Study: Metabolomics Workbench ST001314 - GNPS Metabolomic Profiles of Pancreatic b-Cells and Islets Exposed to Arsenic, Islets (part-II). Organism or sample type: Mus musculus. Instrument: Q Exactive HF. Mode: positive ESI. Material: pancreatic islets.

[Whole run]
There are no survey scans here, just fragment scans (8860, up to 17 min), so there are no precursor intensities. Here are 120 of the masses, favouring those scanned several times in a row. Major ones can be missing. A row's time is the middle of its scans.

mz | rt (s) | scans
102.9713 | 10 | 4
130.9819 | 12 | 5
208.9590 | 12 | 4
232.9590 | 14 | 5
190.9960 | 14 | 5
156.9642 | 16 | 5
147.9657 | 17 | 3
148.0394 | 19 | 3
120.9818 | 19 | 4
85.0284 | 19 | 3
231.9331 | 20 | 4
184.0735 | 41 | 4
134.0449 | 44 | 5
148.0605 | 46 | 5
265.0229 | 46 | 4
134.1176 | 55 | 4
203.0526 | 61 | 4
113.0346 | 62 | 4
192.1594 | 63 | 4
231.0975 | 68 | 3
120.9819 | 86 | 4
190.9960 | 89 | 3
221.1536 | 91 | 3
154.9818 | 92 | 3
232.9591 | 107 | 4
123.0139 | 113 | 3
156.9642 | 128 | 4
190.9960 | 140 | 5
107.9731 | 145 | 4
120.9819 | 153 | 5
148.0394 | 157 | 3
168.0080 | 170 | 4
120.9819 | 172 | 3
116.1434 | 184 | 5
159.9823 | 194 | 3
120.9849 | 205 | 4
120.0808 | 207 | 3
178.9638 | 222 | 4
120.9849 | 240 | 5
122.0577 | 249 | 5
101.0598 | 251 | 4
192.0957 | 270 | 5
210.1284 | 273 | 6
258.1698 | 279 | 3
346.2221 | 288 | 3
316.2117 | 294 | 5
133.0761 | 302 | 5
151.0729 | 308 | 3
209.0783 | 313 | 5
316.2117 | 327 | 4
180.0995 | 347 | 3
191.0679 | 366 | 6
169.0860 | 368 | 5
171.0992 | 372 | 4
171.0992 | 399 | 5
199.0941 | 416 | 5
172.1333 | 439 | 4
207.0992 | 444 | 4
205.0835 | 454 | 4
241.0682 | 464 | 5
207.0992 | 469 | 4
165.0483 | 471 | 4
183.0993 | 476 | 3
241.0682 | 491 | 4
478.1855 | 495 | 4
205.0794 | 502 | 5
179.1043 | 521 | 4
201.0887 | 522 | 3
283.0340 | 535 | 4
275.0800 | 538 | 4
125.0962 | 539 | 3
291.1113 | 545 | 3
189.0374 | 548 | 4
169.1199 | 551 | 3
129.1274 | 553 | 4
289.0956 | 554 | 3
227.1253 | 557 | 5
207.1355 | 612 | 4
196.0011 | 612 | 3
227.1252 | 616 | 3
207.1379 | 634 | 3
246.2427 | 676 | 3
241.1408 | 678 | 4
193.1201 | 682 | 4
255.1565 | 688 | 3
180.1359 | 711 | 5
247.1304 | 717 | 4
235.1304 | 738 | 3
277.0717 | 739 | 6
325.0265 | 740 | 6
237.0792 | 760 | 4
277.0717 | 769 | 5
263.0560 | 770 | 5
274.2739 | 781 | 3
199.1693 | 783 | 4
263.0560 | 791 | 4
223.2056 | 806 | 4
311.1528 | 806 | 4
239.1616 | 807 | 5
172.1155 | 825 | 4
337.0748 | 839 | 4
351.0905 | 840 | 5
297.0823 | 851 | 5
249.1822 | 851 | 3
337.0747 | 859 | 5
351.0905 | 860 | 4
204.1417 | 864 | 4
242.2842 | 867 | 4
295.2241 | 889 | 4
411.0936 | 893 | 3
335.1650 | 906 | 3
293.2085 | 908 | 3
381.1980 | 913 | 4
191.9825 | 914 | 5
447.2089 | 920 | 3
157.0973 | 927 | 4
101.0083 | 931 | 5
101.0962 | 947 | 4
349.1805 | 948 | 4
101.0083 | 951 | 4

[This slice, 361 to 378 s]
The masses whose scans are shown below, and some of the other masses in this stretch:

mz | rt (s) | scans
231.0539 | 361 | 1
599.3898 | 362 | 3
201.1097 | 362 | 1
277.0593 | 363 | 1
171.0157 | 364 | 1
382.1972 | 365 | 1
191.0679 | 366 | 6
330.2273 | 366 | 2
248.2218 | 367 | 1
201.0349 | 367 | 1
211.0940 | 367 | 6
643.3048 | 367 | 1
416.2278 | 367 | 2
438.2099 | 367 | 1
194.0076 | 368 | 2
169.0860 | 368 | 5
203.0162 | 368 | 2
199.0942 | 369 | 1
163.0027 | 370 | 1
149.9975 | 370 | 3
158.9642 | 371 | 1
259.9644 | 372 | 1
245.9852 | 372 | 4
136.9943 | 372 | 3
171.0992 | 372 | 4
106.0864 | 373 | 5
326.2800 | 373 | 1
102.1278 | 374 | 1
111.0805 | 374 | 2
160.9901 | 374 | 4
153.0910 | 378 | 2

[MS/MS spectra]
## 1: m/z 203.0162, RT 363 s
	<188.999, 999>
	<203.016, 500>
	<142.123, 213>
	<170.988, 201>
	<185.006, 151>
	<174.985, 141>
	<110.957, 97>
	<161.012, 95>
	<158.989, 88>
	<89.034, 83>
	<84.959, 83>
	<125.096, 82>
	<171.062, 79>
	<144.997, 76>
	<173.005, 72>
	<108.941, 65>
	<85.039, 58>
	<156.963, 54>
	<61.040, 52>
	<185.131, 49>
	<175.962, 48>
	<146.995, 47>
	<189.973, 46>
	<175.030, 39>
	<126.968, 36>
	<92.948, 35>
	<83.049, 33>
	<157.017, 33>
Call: Reads as calcium adduct ion (CaC5H11N2O2S+).

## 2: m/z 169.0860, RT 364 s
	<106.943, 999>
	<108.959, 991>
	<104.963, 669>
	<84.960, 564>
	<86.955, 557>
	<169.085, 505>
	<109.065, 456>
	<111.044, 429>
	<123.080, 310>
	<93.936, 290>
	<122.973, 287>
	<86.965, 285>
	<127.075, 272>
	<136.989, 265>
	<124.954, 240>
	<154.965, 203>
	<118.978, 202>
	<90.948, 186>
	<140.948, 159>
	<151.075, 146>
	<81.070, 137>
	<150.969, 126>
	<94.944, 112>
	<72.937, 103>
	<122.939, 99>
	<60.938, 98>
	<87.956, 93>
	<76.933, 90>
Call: Ion C9H13O3+, likely [M+H]+ of C9H12O3; structure open. Much of the strong signal is not assigned to this ion.

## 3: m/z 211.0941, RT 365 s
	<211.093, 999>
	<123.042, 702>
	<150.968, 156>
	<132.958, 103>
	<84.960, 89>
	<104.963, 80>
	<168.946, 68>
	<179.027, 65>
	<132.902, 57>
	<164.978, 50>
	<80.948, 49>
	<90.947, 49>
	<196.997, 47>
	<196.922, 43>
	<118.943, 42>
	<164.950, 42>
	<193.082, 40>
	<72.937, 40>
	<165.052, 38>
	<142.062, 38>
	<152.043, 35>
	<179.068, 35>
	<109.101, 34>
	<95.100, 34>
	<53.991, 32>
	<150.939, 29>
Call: Tentative composition C9H16NaO4+. This scan alone may not settle the call.
Peaks:
109.101: C8H13+
123.042: C5H8NaO2+
165.052: C7H10NaO3+
179.068: C8H12NaO3+
211.093: C9H16NaO4+ precursor

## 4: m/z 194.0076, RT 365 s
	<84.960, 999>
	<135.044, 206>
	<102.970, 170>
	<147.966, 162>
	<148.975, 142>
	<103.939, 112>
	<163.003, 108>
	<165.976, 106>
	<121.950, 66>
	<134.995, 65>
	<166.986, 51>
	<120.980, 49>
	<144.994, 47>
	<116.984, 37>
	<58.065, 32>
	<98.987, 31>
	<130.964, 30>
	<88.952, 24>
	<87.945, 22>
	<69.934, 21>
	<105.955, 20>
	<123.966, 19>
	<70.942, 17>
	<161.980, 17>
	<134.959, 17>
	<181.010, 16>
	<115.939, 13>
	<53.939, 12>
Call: Likely inorganic or metal-containing ion.

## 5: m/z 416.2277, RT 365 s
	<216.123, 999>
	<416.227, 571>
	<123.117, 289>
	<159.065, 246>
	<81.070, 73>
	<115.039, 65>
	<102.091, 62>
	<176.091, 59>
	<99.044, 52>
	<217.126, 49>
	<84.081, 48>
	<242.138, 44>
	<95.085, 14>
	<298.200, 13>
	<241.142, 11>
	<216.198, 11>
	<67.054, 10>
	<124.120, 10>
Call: Ion C20H34NO8+, likely [M+H]+ of C20H33NO8; structure open.
Possible structures for C20H33NO8 [M+H]+ (probability):
COC(=O)CCC(=O)OCCN1C(C)(C)CC(OC(=O)CCC(=O)O)CC1(C)C (in silico): 13%
other: 87%
Peaks:
81.070: C6H9+
84.081: C5H10N+
99.044: C5H7O2+
102.091: C5H12NO+
115.039: C5H7O3+
123.117: C9H15+
159.065: C7H11O4+
176.091: C7H14NO4+
216.123: C10H18NO4+
242.138: C12H20NO4+
416.227: C20H34NO8+ precursor

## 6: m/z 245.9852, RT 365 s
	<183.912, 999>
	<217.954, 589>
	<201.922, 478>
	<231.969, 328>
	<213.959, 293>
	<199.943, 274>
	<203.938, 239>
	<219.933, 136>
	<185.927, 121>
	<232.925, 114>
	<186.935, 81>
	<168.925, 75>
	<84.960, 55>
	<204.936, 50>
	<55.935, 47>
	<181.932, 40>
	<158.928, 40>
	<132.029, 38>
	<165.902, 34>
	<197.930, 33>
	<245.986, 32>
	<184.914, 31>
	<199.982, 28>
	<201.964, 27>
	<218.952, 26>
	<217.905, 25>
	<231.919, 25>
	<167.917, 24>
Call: Likely inorganic or metal-containing ion.

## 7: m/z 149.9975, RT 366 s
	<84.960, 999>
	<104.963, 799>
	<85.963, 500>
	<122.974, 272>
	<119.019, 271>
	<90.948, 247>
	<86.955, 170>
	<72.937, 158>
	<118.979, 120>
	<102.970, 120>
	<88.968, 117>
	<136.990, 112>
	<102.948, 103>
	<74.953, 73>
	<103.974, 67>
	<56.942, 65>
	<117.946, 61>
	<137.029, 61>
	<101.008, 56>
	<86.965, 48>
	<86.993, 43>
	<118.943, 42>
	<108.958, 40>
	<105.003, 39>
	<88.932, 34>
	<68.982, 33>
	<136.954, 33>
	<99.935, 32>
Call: Likely inorganic or metal-containing ion.

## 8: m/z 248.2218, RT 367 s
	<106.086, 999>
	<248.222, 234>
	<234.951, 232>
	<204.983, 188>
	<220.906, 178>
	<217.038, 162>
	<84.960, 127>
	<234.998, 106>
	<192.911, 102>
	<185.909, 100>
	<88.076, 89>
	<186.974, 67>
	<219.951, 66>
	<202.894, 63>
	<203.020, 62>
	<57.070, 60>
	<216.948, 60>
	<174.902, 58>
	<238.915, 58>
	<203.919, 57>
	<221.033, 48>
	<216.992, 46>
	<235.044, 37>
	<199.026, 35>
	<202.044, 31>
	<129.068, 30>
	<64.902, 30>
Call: Tentative composition C13H30NO3+.

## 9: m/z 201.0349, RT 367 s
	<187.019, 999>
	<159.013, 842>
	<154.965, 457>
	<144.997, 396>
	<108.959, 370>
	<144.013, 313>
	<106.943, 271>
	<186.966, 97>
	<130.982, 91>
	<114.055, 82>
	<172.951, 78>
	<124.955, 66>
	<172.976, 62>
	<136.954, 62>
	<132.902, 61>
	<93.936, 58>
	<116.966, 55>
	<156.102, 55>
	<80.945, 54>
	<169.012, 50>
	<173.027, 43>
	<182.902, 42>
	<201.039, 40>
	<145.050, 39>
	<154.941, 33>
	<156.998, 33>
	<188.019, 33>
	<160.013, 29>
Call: No annotation.

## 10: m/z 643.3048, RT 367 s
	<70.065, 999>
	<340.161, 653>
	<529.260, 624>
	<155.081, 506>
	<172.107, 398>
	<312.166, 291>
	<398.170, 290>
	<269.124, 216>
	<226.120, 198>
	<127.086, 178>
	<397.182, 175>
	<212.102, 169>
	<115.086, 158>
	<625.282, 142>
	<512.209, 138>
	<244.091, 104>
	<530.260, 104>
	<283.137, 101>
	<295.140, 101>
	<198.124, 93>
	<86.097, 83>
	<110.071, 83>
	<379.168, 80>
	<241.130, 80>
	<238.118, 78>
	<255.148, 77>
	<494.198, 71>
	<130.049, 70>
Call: Not annotated.

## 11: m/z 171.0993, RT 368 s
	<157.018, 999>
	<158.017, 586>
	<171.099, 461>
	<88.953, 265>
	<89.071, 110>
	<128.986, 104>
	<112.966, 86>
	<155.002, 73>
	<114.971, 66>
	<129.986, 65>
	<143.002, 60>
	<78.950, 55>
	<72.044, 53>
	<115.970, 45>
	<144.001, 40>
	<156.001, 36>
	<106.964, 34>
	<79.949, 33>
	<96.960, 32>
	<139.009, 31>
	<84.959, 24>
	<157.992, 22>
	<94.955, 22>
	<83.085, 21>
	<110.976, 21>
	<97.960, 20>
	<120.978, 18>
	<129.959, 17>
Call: Unassigned.

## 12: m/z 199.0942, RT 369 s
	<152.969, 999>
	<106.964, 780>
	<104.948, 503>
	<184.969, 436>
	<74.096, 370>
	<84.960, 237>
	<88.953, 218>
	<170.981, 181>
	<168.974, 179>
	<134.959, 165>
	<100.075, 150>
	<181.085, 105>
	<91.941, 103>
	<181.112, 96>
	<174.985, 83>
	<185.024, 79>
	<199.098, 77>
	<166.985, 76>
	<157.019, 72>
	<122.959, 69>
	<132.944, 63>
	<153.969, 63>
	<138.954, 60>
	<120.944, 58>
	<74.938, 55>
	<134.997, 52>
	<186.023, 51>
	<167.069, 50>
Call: Unassigned.

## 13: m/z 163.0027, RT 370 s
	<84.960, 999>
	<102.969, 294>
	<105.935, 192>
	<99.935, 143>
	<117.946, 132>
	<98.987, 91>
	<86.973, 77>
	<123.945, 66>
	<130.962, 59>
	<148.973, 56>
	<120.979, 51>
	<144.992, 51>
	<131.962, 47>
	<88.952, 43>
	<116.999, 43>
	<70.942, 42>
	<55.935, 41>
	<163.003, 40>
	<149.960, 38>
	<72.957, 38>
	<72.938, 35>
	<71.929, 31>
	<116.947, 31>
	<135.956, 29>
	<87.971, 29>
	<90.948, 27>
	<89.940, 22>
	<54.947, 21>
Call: Likely inorganic or metal-containing ion.

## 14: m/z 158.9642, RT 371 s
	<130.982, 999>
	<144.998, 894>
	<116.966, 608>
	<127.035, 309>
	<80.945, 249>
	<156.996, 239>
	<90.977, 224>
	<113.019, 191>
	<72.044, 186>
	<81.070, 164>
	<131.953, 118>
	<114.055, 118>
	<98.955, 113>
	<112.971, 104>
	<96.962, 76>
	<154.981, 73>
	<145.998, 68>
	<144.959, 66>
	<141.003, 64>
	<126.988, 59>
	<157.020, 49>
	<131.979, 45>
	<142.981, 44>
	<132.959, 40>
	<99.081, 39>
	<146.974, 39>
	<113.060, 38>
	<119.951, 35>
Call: Mass differences fit HCN to 131.953.

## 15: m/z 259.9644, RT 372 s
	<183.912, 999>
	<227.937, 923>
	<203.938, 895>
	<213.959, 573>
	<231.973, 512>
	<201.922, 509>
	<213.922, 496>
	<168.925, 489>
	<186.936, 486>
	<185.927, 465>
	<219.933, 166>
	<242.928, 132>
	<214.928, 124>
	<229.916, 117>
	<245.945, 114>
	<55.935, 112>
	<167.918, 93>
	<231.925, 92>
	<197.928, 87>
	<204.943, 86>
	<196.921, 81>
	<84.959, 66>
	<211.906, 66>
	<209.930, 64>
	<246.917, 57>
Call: Likely inorganic or metal-containing ion.

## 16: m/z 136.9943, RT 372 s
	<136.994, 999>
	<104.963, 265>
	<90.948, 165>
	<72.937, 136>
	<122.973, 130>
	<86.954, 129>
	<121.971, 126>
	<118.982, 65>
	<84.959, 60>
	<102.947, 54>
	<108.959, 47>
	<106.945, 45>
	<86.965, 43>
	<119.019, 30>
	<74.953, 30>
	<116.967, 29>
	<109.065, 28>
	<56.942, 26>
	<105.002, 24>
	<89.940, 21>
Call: Likely inorganic or metal-containing ion.

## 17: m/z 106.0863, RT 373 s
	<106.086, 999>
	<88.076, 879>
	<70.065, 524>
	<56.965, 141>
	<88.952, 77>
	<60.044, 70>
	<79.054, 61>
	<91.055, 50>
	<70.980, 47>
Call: Likely Diethanolamine, OCCNCCO (C4H11NO2, [M+H]+). Class: Organonitrogen compounds.
Possible structures for C4H11NO2 [M+H]+ (probability):
Diethanolamine, OCCNCCO: 90%
other: 10%
Peaks:
60.044: C2H6NO+
70.065: C4H8N+
88.076: C4H10NO+
106.086: C4H12NO2+ precursor

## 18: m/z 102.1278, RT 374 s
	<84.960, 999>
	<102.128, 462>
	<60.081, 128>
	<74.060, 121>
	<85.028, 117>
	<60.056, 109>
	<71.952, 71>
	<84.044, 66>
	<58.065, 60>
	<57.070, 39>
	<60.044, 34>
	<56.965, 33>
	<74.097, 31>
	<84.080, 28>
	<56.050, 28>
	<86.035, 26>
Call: Ion C6H16N+, likely [M+H]+ of C6H15N; structure open. Much of the strong signal is not assigned to this ion.

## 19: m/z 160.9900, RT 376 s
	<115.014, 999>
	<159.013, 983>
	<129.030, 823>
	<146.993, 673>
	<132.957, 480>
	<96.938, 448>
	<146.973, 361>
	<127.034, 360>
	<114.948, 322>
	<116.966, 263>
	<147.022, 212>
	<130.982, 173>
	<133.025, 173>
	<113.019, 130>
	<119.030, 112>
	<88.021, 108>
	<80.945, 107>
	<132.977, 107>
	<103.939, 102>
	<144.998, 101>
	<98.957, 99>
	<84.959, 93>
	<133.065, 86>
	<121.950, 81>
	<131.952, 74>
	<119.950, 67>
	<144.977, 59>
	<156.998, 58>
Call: Mass differences fit C2H6O to 114.948.

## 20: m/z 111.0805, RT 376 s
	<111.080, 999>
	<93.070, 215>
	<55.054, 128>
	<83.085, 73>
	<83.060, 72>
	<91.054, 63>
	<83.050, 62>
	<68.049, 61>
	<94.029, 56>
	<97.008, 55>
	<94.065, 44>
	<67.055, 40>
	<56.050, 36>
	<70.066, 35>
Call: Mass differences fit H2O to 93.070, CO to 83.085, C2H4 to 83.050.

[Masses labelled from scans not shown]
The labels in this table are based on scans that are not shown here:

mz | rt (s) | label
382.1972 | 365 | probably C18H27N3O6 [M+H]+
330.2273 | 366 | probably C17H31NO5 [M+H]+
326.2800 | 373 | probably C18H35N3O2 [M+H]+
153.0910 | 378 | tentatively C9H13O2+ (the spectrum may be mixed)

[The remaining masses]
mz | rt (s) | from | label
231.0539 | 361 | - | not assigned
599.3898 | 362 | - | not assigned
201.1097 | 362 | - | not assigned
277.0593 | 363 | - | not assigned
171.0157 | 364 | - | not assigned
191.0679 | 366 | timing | probably [M+Na]+ of the molecule that gives 169.0860 (C9H12O3)
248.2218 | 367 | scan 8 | tentatively C13H30NO3+
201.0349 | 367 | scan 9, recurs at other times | not assigned (perhaps background, or a peak's tail)
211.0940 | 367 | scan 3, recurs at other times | tentatively C9H16NaO4+ (perhaps background, or a peak's tail)
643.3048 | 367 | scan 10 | not assigned
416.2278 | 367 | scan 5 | probably C20H33NO8 [M+H]+
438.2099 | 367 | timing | probably [M+Na]+ of the molecule that gives 416.2278 (C20H33NO8)
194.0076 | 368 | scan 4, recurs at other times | probably an inorganic or metal-containing ion (perhaps background, or a peak's tail)
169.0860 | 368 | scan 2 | probably C9H12O3 [M+H]+ (the spectrum may be mixed)
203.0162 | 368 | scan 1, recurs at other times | probably a calcium adduct ion (perhaps background, or a peak's tail)
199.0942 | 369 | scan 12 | not assigned
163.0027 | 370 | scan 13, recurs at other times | probably an inorganic or metal-containing ion (perhaps background, or a peak's tail)
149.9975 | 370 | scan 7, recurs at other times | probably an inorganic or metal-containing ion (perhaps background, or a peak's tail)
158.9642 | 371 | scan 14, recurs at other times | not assigned (perhaps background, or a peak's tail)
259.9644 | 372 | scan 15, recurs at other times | probably an inorganic or metal-containing ion (perhaps background, or a peak's tail)
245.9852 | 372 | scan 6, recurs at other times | probably an inorganic or metal-containing ion (perhaps background, or a peak's tail)
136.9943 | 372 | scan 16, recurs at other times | probably an inorganic or metal-containing ion (perhaps background, or a peak's tail)
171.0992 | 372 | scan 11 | not assigned
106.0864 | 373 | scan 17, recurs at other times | likely Diethanolamine, C4H11NO2 [M+H]+, usually a lab contaminant (perhaps background, or a peak's tail)
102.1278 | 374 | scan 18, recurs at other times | probably C6H15N [M+H]+ (the spectrum may be mixed) (perhaps background, or a peak's tail)
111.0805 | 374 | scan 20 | not assigned
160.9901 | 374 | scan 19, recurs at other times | not assigned (perhaps background, or a peak's tail)

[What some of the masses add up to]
- At 367 s, 2 masses probably come from one molecule, C20H33NO8: 416.2278 [M+H]+ and 438.2099 [M+Na]+.
- At 368 s, 2 masses probably come from one molecule, C9H12O3: 169.0860 [M+H]+ and 191.0679 [M+Na]+.